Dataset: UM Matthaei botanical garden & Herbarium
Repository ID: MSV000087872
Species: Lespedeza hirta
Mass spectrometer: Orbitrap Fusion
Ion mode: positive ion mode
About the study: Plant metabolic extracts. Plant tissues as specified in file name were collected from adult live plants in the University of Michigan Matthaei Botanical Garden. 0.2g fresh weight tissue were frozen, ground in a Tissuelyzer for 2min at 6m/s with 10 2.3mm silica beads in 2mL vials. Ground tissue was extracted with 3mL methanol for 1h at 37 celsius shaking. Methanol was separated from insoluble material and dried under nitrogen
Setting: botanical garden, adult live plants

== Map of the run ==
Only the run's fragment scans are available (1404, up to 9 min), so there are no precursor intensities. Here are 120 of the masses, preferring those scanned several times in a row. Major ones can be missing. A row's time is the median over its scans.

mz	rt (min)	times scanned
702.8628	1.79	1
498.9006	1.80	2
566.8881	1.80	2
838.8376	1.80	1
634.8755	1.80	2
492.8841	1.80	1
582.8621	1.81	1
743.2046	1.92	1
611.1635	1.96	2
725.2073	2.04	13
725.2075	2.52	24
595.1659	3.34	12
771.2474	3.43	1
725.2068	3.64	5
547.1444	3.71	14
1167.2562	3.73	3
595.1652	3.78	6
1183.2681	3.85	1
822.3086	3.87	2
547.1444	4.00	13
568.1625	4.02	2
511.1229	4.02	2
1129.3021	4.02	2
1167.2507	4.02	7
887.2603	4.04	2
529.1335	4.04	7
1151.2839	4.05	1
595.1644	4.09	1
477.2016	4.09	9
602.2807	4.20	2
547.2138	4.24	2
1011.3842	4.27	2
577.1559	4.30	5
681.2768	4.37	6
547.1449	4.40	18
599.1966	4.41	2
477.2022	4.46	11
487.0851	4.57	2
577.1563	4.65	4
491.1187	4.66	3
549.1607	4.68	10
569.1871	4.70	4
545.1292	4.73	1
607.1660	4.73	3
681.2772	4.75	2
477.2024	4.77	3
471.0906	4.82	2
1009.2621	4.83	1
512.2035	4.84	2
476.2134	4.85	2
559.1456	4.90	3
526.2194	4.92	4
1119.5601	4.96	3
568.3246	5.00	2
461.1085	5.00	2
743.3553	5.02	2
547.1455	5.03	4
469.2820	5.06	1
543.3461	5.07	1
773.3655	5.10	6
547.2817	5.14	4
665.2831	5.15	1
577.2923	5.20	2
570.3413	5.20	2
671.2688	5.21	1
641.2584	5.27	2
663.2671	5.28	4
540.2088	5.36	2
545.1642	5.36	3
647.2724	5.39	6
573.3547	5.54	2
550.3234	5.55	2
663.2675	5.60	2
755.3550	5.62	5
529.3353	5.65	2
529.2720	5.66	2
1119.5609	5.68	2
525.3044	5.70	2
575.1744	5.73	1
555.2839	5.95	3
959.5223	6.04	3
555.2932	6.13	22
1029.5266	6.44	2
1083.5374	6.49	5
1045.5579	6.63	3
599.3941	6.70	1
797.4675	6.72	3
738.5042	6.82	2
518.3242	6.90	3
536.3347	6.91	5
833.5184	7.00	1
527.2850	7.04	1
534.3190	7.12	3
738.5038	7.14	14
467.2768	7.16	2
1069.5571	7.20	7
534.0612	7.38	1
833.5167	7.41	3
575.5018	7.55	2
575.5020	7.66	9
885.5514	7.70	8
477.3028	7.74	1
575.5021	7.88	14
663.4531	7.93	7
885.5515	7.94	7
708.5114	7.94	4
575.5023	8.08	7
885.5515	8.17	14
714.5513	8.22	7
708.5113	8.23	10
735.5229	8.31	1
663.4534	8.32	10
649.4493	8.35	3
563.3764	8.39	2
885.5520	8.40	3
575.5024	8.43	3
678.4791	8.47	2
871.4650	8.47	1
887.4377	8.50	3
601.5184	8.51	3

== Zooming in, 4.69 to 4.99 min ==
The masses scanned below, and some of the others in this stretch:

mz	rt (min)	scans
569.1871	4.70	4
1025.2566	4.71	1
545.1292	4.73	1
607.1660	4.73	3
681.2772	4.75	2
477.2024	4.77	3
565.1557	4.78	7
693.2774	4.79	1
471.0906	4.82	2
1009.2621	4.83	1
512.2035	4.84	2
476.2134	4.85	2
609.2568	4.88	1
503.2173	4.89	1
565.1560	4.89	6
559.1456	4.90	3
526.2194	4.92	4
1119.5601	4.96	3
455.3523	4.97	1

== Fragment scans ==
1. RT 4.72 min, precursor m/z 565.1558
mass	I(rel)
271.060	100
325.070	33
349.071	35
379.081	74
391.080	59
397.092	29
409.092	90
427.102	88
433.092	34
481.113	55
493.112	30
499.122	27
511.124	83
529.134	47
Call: C26H29O14+; most likely C26H28O14 as [M+H]+. No structure assigned. (p = 0.99).
Peaks:
  m/z 271.060 C15H11O5+
  m/z 325.070 C18H13O6+
  m/z 397.092 C21H17O8+
  m/z 427.102 C22H19O9+
  m/z 433.092 C24H17O8+
  m/z 481.113 C25H21O10+
  m/z 493.112 C26H21O10+
  m/z 499.122 C25H23O11+
  m/z 511.124 C26H23O11+
  m/z 529.134 C26H25O12+

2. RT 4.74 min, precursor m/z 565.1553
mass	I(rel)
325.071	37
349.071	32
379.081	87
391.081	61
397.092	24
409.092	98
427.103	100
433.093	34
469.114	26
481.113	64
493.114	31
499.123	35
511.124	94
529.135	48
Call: Putatively Isoschaftoside (C26H28O14, [M+H]+): O=c1cc(-c2ccc(O)cc2)oc2c(C3OC(CO)C(O)C(O)C3O)c(O)c(C3OCC(O)C(O)C3O)c(O)c12 Ambiguous: Schaftoside (O=c1cc(-c2ccc(O)cc2)oc2c(C3OCC(O)C(O)C3O)c(O)c(C3OC(CO)C(O)C(O)C3O)c(O)c12) fits too. (Flavonoids).
Peaks:
  m/z 325.071 C18H13O6+
  m/z 397.092 C21H17O8+
  m/z 427.103 C22H19O9+
  m/z 433.093 C24H17O8+
  m/z 469.114 C24H21O10+
  m/z 481.113 C25H21O10+
  m/z 493.114 C26H21O10+
  m/z 499.123 C25H23O11+
  m/z 511.124 C26H23O11+
  m/z 529.135 C26H25O12+

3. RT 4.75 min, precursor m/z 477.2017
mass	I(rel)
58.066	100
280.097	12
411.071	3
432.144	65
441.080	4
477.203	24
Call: C27H29N2O6+; most likely C27H28N2O6 as [M+H]+. No structure assigned. (p = 0.97).
Peaks:
  m/z 58.066 C3H8N+
  m/z 280.097 C17H14NO3+
  m/z 432.144 C25H22NO6+
  m/z 477.203 C27H29N2O6+ (precursor)
Candidates for C27H28N2O6 [M+H]+, with the chance of each:
  Yuremamine, CN(C)CCc1c2n(c3ccccc13)C(c1cc(O)c(O)c(O)c1)C(O)C2c1ccc(O)cc1O 20%
  CN(C)CCc1c(C2c3ccc(O)cc3OC(c3cc(O)c(O)c(O)c3)C2O)[nH]c2ccccc12 12%
  CN(C)CCc1cn(-c2c(O)cc(O)c3c2OC(c2ccc(O)c(O)c2)C(O)C3)c2ccccc12 (in silico) 3%
  something else 65%

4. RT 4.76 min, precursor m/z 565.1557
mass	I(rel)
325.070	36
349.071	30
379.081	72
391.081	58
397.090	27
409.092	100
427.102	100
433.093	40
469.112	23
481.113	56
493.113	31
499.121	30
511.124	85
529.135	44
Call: Neutral formula C26H28O14 ([M+H]+); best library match Isoschaftoside, SMILES O=c1cc(-c2ccc(O)cc2)oc2c(C3OC(CO)C(O)C(O)C3O)c(O)c(C3OCC(O)C(O)C3O)c(O)c12. A positional isomer or stereoisomer could give the same spectrum. Belongs to Flavonoids.
Peaks:
  m/z 325.070 C18H13O6+
  m/z 427.102 C22H19O9+
  m/z 433.093 C24H17O8+
  m/z 469.112 C24H21O10+
  m/z 481.113 C25H21O10+
  m/z 493.113 C26H21O10+
  m/z 511.124 C26H23O11+
  m/z 529.135 C26H25O12+

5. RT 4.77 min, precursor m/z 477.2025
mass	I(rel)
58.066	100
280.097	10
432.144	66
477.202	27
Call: C27H29N2O6+; most likely C27H28N2O6 as [M+H]+. No structure assigned. (p = 0.98).
Peaks:
  m/z 58.066 C3H8N+
  m/z 280.097 C17H14NO3+
  m/z 432.144 C25H22NO6+
  m/z 477.202 C27H29N2O6+ (precursor)
Candidates for C27H28N2O6 [M+H]+, with the chance of each:
  Yuremamine, CN(C)CCc1c2n(c3ccccc13)C(c1cc(O)c(O)c(O)c1)C(O)C2c1ccc(O)cc1O 20%
  CN(C)CCc1c(C2c3ccc(O)cc3OC(c3cc(O)c(O)c(O)c3)C2O)[nH]c2ccccc12 12%
  CN(C)CCc1cn(-c2c(O)cc(O)c3c2OC(c2ccc(O)c(O)c2)C(O)C3)c2ccccc12 (in silico) 3%
  something else 65%

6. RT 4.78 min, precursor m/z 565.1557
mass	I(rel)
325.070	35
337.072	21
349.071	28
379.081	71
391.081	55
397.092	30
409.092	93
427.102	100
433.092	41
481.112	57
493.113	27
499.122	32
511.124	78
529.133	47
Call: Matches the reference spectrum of Isoschaftoside. Formula C26H28O14, ion [M+H]+, structure O=c1cc(-c2ccc(O)cc2)oc2c(C3OC(CO)C(O)C(O)C3O)c(O)c(C3OCC(O)C(O)C3O)c(O)c12. (Phenylpropanoids and polyketides > Flavonoids).
Peaks:
  m/z 325.070 C18H13O6+
  m/z 337.072 C19H13O6+
  m/z 397.092 C21H17O8+
  m/z 427.102 C22H19O9+
  m/z 433.092 C24H17O8+
  m/z 481.112 C25H21O10+
  m/z 493.113 C26H21O10+
  m/z 499.122 C25H23O11+
  m/z 511.124 C26H23O11+
  m/z 529.133 C26H25O12+

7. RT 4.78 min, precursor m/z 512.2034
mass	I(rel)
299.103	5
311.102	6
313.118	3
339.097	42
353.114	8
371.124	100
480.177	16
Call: Mass differences fit CH4O to 480.177. Formula candidates: C26H30N3O8+ 0.09.

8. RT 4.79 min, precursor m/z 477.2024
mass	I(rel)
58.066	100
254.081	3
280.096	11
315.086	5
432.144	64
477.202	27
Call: C27H29N2O6+; most likely C27H28N2O6 as [M+H]+. No structure assigned. (p = 0.98).
Peaks:
  m/z 58.066 C3H8N+
  m/z 280.096 C17H14NO3+
  m/z 315.086 C17H15O6+
  m/z 432.144 C25H22NO6+
  m/z 477.202 C27H29N2O6+ (precursor)
Candidates for C27H28N2O6 [M+H]+, with the chance of each:
  Yuremamine, CN(C)CCc1c2n(c3ccccc13)C(c1cc(O)c(O)c(O)c1)C(O)C2c1ccc(O)cc1O 20%
  CN(C)CCc1c(C2c3ccc(O)cc3OC(c3cc(O)c(O)c(O)c3)C2O)[nH]c2ccccc12 12%
  CN(C)CCc1cn(-c2c(O)cc(O)c3c2OC(c2ccc(O)c(O)c2)C(O)C3)c2ccccc12 (in silico) 3%
  something else 65%

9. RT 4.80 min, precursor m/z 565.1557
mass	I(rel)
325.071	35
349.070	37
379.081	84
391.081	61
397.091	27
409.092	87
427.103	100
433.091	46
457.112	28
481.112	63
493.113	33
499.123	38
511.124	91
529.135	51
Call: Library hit: Isoschaftoside; C26H28O14; [M+H]+; O=c1cc(-c2ccc(O)cc2)oc2c(C3OC(CO)C(O)C(O)C3O)c(O)c(C3OCC(O)C(O)C3O)c(O)c12. Alternative with the same formula: Schaftoside (O=c1cc(-c2ccc(O)cc2)oc2c(C3OCC(O)C(O)C3O)c(O)c(C3OC(CO)C(O)C(O)C3O)c(O)c12). (Flavonoids).
Peaks:
  m/z 325.071 C18H13O6+
  m/z 397.091 C21H17O8+
  m/z 427.103 C22H19O9+
  m/z 433.091 C24H17O8+
  m/z 457.112 C23H21O10+
  m/z 481.112 C25H21O10+
  m/z 493.113 C26H21O10+
  m/z 499.123 C25H23O11+
  m/z 511.124 C26H23O11+
  m/z 529.135 C26H25O12+

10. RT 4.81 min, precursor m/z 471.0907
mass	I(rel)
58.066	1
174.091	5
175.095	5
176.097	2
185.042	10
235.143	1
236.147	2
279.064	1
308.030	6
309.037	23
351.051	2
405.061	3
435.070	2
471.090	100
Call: [M+Na]+ of C21H20O11; probably Kaempferol-3-O-glucoside, O=c1c(OC2OC(CO)C(O)C(O)C2O)c(-c2ccc(O)cc2)oc2cc(O)cc(O)c12 or a near isomer. (p = 0.75). Class: Flavonoids.
Peaks:
  m/z 185.042 C6H10NaO5+
  m/z 308.030 C15H9NaO6+•
  m/z 309.037 C15H10NaO6+
  m/z 351.051 C19H11O7+
  m/z 471.090 C21H20NaO11+ (precursor)

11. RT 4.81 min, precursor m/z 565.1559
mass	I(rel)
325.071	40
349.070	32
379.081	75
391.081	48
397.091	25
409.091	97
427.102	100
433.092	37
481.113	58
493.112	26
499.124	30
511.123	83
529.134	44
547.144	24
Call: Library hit: Isoschaftoside; C26H28O14; [M+H]+; O=c1cc(-c2ccc(O)cc2)oc2c(C3OC(CO)C(O)C(O)C3O)c(O)c(C3OCC(O)C(O)C3O)c(O)c12. Alternative with the same formula: Schaftoside (O=c1cc(-c2ccc(O)cc2)oc2c(C3OCC(O)C(O)C3O)c(O)c(C3OC(CO)C(O)C(O)C3O)c(O)c12). Class: Phenylpropanoids and polyketides > Flavonoids.
Peaks:
  m/z 325.071 C18H13O6+
  m/z 397.091 C21H17O8+
  m/z 427.102 C22H19O9+
  m/z 433.092 C24H17O8+
  m/z 481.113 C25H21O10+
  m/z 493.112 C26H21O10+
  m/z 499.124 C25H23O11+
  m/z 511.123 C26H23O11+
  m/z 529.134 C26H25O12+

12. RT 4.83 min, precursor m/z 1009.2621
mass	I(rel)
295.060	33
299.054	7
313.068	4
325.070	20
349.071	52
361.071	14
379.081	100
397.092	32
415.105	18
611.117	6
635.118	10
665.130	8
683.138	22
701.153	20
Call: Best ion formula, uncertain: C48H49O24+. (p = 0.79).
Peaks:
  m/z 295.060 C17H11O5+
  m/z 325.070 C18H13O6+
  m/z 349.071 C20H13O6+
  m/z 361.071 C21H13O6+
  m/z 379.081 C21H15O7+
  m/z 397.092 C21H17O8+
  m/z 611.117 C33H23O12+
  m/z 635.118 C35H23O12+
  m/z 665.130 C36H25O13+
  m/z 683.138 C36H27O14+
  m/z 701.153 C36H29O15+

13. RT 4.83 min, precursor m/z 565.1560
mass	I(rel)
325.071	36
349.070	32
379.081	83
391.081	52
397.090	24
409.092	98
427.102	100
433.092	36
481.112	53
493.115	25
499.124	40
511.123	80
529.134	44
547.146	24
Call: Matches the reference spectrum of Isoschaftoside. Formula C26H28O14, ion [M+H]+, structure C1(O)C(O)C(CO)OC(c2c(O)c(C3OCC(O)C(O)C3O)c(O)c3c(=O)cc(-c4ccc(O)cc4)oc23)C1O. Ambiguous: Schaftoside (O=c1cc(-c2ccc(O)cc2)oc2c(C3OCC(O)C(O)C3O)c(O)c(C3OC(CO)C(O)C(O)C3O)c(O)c12) fits too. Belongs to Phenylpropanoids and polyketides / Flavonoids.
Peaks:
  m/z 325.071 C18H13O6+
  m/z 427.102 C22H19O9+
  m/z 433.092 C24H17O8+
  m/z 481.112 C25H21O10+
  m/z 493.115 C26H21O10+
  m/z 499.124 C25H23O11+
  m/z 511.123 C26H23O11+
  m/z 529.134 C26H25O12+

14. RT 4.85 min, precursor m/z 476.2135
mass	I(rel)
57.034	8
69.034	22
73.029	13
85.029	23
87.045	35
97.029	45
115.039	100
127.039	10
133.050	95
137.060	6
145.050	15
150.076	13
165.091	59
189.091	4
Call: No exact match. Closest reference: a known compound, CC(C)=CCc1cc(OC2OC(COC3OCC(O)(CO)C3O)C(O)C(O)C2O)ccc1O ([M+NH4]+ 490.2283), shifted by -14.0157 (-CH2). That gives C21H30O11 ([M+NH4]+). Probably one CH2 fewer (demethylated form or lower homolog); the site is not known. Treat the relationship as a lead only.
Peaks:
  m/z 57.034 C3H5O+
  m/z 69.034 C4H5O+
  m/z 73.029 C3H5O2+
  m/z 85.029 C4H5O2+
  m/z 87.045 C4H7O2+
  m/z 97.029 C5H5O2+
  m/z 115.039 C5H7O3+
  m/z 127.039 C6H7O3+
  m/z 133.050 C5H9O4+
  m/z 145.050 C6H9O4+
  m/z 150.076 C5H12NO4+
  m/z 165.091 C10H13O2+
  m/z 189.091 C12H13O2+

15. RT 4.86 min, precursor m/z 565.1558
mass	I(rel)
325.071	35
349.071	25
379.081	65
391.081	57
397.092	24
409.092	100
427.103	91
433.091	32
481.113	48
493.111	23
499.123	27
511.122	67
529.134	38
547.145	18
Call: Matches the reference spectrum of Isoschaftoside. Formula C26H28O14, ion [M+H]+, structure c1(=O)cc(-c2ccc(O)cc2)oc2c(C3OC(CO)C(O)C(O)C3O)c(O)c(C3OCC(O)C(O)C3O)c(O)c12. The spectrum does not separate it from Schaftoside (O=c1cc(-c2ccc(O)cc2)oc2c(C3OCC(O)C(O)C3O)c(O)c(C3OC(CO)C(O)C(O)C3O)c(O)c12). Belongs to Phenylpropanoids and polyketides / Flavonoids.
Peaks:
  m/z 325.071 C18H13O6+
  m/z 397.092 C21H17O8+
  m/z 427.103 C22H19O9+
  m/z 433.091 C24H17O8+
  m/z 481.113 C25H21O10+
  m/z 499.123 C25H23O11+
  m/z 511.122 C26H23O11+
  m/z 529.134 C26H25O12+

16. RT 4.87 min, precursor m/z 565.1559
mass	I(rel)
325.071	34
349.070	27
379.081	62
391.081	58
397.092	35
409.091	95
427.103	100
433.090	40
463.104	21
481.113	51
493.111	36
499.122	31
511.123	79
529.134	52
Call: [M+H]+, C26H28O14, O=c1cc(-c2ccc(O)cc2)oc2c(C3OC(CO)C(O)C(O)C3O)c(O)c(C3OCC(O)C(O)C3O)c(O)c12, Isoschaftoside [level 2] Could also be Schaftoside (O=c1cc(-c2ccc(O)cc2)oc2c(C3OCC(O)C(O)C3O)c(O)c(C3OC(CO)C(O)C(O)C3O)c(O)c12). Belongs to Phenylpropanoids and polyketides / Flavonoids.
Peaks:
  m/z 325.071 C18H13O6+
  m/z 397.092 C21H17O8+
  m/z 427.103 C22H19O9+
  m/z 463.104 C25H19O9+
  m/z 481.113 C25H21O10+
  m/z 493.111 C26H21O10+
  m/z 511.123 C26H23O11+
  m/z 529.134 C26H25O12+

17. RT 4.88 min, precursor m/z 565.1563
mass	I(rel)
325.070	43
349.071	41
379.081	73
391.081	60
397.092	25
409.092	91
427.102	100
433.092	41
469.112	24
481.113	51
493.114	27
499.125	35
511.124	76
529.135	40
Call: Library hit: Isoschaftoside; C26H28O14; [M+H]+; O=c1cc(-c2ccc(O)cc2)oc2c(C3OC(CO)C(O)C(O)C3O)c(O)c(C3OCC(O)C(O)C3O)c(O)c12. Ambiguous: Schaftoside (O=c1cc(-c2ccc(O)cc2)oc2c(C3OCC(O)C(O)C3O)c(O)c(C3OC(CO)C(O)C(O)C3O)c(O)c12) fits too. Compound class: Phenylpropanoids and polyketides > Flavonoids.
Peaks:
  m/z 325.070 C18H13O6+
  m/z 397.092 C21H17O8+
  m/z 427.102 C22H19O9+
  m/z 433.092 C24H17O8+
  m/z 481.113 C25H21O10+
  m/z 493.114 C26H21O10+
  m/z 499.125 C25H23O11+
  m/z 511.124 C26H23O11+
  m/z 529.135 C26H25O12+

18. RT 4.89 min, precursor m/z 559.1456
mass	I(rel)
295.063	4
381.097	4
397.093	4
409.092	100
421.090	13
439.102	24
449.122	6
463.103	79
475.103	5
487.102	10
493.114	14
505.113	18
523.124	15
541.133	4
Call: Best ion formula, uncertain: C27H27O13+. Another ion of the same compound would help confirm this. (p = 0.52).
Peaks:
  m/z 381.097 C21H17O7+
  m/z 397.093 C21H17O8+
  m/z 409.092 C22H17O8+
  m/z 439.102 C23H19O9+
  m/z 449.122 C25H21O8+
  m/z 463.103 C25H19O9+
  m/z 475.103 C26H19O9+
  m/z 487.102 C27H19O9+
  m/z 493.114 C26H21O10+
  m/z 505.113 C27H21O10+
  m/z 523.124 C27H23O11+

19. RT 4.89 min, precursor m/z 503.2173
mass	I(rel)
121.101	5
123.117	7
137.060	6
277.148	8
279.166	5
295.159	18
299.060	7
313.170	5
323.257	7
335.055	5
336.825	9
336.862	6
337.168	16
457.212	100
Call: Mass differences fit CH2O2 to 457.212. Small ions: 123.117 C9H15+, 121.101 C9H13+. Formula candidates: C21H35N4O8S+ 0.10.

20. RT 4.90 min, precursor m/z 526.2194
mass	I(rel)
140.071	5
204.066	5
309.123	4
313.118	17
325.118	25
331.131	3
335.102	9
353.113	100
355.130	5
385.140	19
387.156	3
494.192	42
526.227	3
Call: Best ion formula, uncertain: C27H32N3O8+. (p = 0.51).
Peaks:
  m/z 140.071 C7H10NO2+
  m/z 204.066 C11H10NO3+
  m/z 309.123 C18H17N2O3+
  m/z 313.118 C17H17N2O4+
  m/z 325.118 C18H17N2O4+
  m/z 335.102 C19H15N2O4+
  m/z 353.113 C19H17N2O5+
  m/z 355.130 C19H19N2O5+
  m/z 385.140 C20H21N2O6+
  m/z 494.192 C26H28N3O7+

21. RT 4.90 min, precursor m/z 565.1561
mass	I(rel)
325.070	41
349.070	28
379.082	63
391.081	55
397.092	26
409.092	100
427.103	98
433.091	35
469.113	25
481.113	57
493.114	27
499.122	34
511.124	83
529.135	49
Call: Putatively Isoschaftoside (C26H28O14, [M+H]+): c1(O)c(C2OCC(O)C(O)C2O)c(O)c2c(=O)cc(-c3ccc(O)cc3)oc2c1C1OC(CO)C(O)C(O)C1O Could also be Schaftoside (O=c1cc(-c2ccc(O)cc2)oc2c(C3OCC(O)C(O)C3O)c(O)c(C3OC(CO)C(O)C(O)C3O)c(O)c12). (Flavonoids).
Peaks:
  m/z 325.070 C18H13O6+
  m/z 397.092 C21H17O8+
  m/z 427.103 C22H19O9+
  m/z 433.091 C24H17O8+
  m/z 469.113 C24H21O10+
  m/z 481.113 C25H21O10+
  m/z 493.114 C26H21O10+
  m/z 499.122 C25H23O11+
  m/z 511.124 C26H23O11+
  m/z 529.135 C26H25O12+

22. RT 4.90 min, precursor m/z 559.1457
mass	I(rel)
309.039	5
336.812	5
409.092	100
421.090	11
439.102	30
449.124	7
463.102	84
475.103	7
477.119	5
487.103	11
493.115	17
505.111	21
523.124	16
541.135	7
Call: Best ion formula, uncertain: C27H27O13+. Another ion of the same compound would help confirm this. (p = 0.55).
Peaks:
  m/z 309.039 C17H9O6+
  m/z 409.092 C22H17O8+
  m/z 439.102 C23H19O9+
  m/z 449.124 C25H21O8+
  m/z 463.102 C25H19O9+
  m/z 475.103 C26H19O9+
  m/z 477.119 C26H21O9+
  m/z 487.103 C27H19O9+
  m/z 493.115 C26H21O10+
  m/z 523.124 C27H23O11+
  m/z 541.135 C27H25O12+

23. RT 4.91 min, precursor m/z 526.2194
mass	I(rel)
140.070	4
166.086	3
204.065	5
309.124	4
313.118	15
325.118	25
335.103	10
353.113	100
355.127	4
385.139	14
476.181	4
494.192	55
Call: Best ion formula, uncertain: C27H32N3O8+. (p = 0.51).
Peaks:
  m/z 140.070 C7H10NO2+
  m/z 204.065 C11H10NO3+
  m/z 313.118 C17H17N2O4+
  m/z 325.118 C18H17N2O4+
  m/z 335.103 C19H15N2O4+
  m/z 353.113 C19H17N2O5+
  m/z 385.139 C20H21N2O6+
  m/z 494.192 C26H28N3O7+

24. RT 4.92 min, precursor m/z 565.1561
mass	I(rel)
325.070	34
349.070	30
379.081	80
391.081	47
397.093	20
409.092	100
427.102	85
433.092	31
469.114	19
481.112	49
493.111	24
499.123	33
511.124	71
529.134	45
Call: Isoschaftoside, C26H28O14, [M+H]+, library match (level 2). SMILES O=c1cc(-c2ccc(O)cc2)oc2c(C3OC(CO)C(O)C(O)C3O)c(O)c(C3OCC(O)C(O)C3O)c(O)c12 Alternative with the same formula: Schaftoside (O=c1cc(-c2ccc(O)cc2)oc2c(C3OCC(O)C(O)C3O)c(O)c(C3OC(CO)C(O)C(O)C3O)c(O)c12). Belongs to Phenylpropanoids and polyketides > Flavonoids.
Peaks:
  m/z 325.070 C18H13O6+
  m/z 397.093 C21H17O8+
  m/z 427.102 C22H19O9+
  m/z 433.092 C24H17O8+
  m/z 469.114 C24H21O10+
  m/z 481.112 C25H21O10+
  m/z 493.111 C26H21O10+
  m/z 499.123 C25H23O11+
  m/z 511.124 C26H23O11+
  m/z 529.134 C26H25O12+

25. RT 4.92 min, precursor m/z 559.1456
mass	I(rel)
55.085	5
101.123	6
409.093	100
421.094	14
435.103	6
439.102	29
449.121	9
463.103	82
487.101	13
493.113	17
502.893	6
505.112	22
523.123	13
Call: Best ion formula, uncertain: C27H27O13+. Another ion of the same compound would help confirm this. (p = 0.53).
Peaks:
  m/z 409.093 C22H17O8+
  m/z 421.094 C23H17O8+
  m/z 439.102 C23H19O9+
  m/z 463.103 C25H19O9+
  m/z 487.101 C27H19O9+
  m/z 493.113 C26H21O10+
  m/z 505.112 C27H21O10+
  m/z 523.123 C27H23O11+

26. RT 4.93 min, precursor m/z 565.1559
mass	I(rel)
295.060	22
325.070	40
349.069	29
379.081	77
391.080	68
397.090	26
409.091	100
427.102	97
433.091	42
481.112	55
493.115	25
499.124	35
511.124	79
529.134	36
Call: C26H28O14, seen as [M+H]+. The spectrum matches Isoschaftoside, O=c1cc(-c2ccc(O)cc2)oc2c(C3OC(CO)C(O)C(O)C3O)c(O)c(C3OCC(O)C(O)C3O)c(O)c12 (MSI level 2). Alternative with the same formula: Schaftoside (O=c1cc(-c2ccc(O)cc2)oc2c(C3OCC(O)C(O)C3O)c(O)c(C3OC(CO)C(O)C(O)C3O)c(O)c12). Belongs to Phenylpropanoids and polyketides > Flavonoids.
Peaks:
  m/z 295.060 C17H11O5+
  m/z 325.070 C18H13O6+
  m/z 427.102 C22H19O9+
  m/z 433.091 C24H17O8+
  m/z 481.112 C25H21O10+
  m/z 493.115 C26H21O10+
  m/z 499.124 C25H23O11+
  m/z 511.124 C26H23O11+
  m/z 529.134 C26H25O12+

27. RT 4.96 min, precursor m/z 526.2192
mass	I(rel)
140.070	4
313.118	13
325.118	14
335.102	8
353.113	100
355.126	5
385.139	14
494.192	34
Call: Best ion formula, uncertain: C27H32N3O8+. (p = 0.51).
Peaks:
  m/z 313.118 C17H17N2O4+
  m/z 325.118 C18H17N2O4+
  m/z 353.113 C19H17N2O5+
  m/z 385.139 C20H21N2O6+
  m/z 494.192 C26H28N3O7+

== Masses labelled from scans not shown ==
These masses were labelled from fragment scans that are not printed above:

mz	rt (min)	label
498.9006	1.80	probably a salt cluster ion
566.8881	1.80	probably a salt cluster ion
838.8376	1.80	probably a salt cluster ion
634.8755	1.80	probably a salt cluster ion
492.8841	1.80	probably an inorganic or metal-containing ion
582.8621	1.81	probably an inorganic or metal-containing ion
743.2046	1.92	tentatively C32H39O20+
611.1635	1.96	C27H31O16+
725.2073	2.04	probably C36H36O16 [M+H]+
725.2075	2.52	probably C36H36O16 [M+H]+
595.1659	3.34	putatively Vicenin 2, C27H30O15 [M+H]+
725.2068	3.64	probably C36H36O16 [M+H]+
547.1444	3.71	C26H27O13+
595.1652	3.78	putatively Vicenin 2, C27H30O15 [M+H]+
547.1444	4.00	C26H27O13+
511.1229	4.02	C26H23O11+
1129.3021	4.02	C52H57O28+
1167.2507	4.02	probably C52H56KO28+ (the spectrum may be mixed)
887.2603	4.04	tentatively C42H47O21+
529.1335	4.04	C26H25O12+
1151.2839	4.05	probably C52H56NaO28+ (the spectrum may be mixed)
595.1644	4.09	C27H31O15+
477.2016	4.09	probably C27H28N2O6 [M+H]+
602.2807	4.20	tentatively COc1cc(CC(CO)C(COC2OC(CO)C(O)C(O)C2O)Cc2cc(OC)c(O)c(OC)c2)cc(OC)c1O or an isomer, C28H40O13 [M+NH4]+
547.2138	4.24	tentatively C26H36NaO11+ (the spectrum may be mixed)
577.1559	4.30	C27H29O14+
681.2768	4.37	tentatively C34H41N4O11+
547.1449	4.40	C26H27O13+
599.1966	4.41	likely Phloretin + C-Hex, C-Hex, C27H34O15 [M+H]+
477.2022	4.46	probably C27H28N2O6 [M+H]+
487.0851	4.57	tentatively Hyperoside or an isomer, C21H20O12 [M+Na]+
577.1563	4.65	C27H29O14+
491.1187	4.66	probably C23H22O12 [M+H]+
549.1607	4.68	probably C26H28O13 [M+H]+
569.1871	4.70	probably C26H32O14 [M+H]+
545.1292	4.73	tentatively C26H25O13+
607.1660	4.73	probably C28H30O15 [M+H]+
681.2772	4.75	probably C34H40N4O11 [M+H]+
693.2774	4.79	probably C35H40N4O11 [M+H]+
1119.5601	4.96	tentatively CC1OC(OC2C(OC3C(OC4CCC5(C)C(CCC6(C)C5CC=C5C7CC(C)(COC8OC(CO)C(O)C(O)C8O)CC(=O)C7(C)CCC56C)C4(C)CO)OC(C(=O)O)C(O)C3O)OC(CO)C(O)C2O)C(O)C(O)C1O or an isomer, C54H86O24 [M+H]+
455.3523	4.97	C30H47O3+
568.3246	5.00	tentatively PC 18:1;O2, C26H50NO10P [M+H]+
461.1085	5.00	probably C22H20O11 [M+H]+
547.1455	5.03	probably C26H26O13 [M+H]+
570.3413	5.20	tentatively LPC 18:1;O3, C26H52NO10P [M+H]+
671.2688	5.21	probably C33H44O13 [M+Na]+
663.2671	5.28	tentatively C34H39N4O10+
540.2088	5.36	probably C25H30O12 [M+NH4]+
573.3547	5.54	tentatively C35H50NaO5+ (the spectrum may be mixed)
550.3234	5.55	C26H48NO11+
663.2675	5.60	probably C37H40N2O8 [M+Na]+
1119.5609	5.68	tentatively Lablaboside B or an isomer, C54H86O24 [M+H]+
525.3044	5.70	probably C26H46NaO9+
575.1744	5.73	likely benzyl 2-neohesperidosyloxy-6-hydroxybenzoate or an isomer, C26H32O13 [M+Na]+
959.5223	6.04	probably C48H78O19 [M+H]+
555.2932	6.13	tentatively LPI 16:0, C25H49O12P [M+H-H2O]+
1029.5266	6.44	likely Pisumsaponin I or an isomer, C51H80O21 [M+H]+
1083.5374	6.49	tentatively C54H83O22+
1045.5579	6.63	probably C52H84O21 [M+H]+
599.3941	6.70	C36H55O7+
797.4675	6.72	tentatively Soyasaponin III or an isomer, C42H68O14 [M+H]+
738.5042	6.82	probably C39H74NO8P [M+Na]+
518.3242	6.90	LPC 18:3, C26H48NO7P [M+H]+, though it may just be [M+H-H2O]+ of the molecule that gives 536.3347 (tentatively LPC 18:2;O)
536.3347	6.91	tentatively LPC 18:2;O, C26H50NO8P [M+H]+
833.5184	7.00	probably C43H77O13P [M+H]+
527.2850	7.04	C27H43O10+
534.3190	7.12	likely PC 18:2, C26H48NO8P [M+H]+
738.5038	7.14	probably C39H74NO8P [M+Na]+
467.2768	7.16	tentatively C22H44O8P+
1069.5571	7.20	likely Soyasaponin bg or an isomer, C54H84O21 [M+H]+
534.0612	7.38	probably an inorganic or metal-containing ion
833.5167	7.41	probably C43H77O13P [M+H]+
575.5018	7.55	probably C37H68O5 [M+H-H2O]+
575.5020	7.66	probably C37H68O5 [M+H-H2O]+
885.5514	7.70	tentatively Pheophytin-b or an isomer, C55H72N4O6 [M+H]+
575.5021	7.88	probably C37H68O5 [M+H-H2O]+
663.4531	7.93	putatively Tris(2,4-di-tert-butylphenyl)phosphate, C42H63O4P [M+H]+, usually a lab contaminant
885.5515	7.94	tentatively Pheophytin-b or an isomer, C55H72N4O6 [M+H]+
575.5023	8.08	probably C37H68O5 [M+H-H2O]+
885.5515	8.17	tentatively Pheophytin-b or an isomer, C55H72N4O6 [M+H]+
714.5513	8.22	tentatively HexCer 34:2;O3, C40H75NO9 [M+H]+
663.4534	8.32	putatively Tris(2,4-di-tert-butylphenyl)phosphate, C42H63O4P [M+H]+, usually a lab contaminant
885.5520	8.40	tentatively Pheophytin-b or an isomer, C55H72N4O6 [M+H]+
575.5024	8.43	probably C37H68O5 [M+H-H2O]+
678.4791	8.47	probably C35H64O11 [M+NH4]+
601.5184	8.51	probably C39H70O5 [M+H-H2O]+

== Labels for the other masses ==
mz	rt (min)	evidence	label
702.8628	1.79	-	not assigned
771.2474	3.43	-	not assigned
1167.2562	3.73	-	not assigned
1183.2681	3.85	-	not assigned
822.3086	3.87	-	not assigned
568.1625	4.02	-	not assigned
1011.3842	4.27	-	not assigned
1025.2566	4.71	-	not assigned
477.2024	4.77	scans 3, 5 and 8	probably C27H28N2O6 [M+H]+
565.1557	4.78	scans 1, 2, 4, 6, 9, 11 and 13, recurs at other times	putatively Isoschaftoside or an isomer, C26H28O14 [M+H]+ (perhaps background, or a peak's tail)
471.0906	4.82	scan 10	likely Kaempferol-3-O-glucoside or an isomer, C21H20O11 [M+Na]+
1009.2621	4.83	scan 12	tentatively C48H49O24+
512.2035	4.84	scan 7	not assigned
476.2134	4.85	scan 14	probably C21H30O11 [M+NH4]+
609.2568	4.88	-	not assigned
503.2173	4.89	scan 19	not assigned
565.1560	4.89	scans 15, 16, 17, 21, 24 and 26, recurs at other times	putatively Isoschaftoside or an isomer, C26H28O14 [M+H]+ (perhaps background, or a peak's tail)
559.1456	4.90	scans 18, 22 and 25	tentatively C27H27O13+
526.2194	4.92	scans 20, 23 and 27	tentatively C27H32N3O8+
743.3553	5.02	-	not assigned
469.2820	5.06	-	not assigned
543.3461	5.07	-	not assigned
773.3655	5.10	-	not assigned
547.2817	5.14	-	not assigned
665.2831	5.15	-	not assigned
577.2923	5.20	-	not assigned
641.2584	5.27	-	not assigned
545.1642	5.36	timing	probably [M+Na]+ of the molecule that gives 540.2088 (C25H30O12)
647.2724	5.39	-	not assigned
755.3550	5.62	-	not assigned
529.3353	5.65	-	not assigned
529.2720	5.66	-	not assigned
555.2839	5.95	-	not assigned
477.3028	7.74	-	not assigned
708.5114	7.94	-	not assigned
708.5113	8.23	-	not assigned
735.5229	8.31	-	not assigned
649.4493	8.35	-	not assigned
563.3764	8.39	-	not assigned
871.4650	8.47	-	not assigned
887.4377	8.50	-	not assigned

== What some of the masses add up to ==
- At 5.36 min, 2 masses probably come from one molecule, C25H30O12: 540.2088 [M+NH4]+ and 545.1642 [M+Na]+.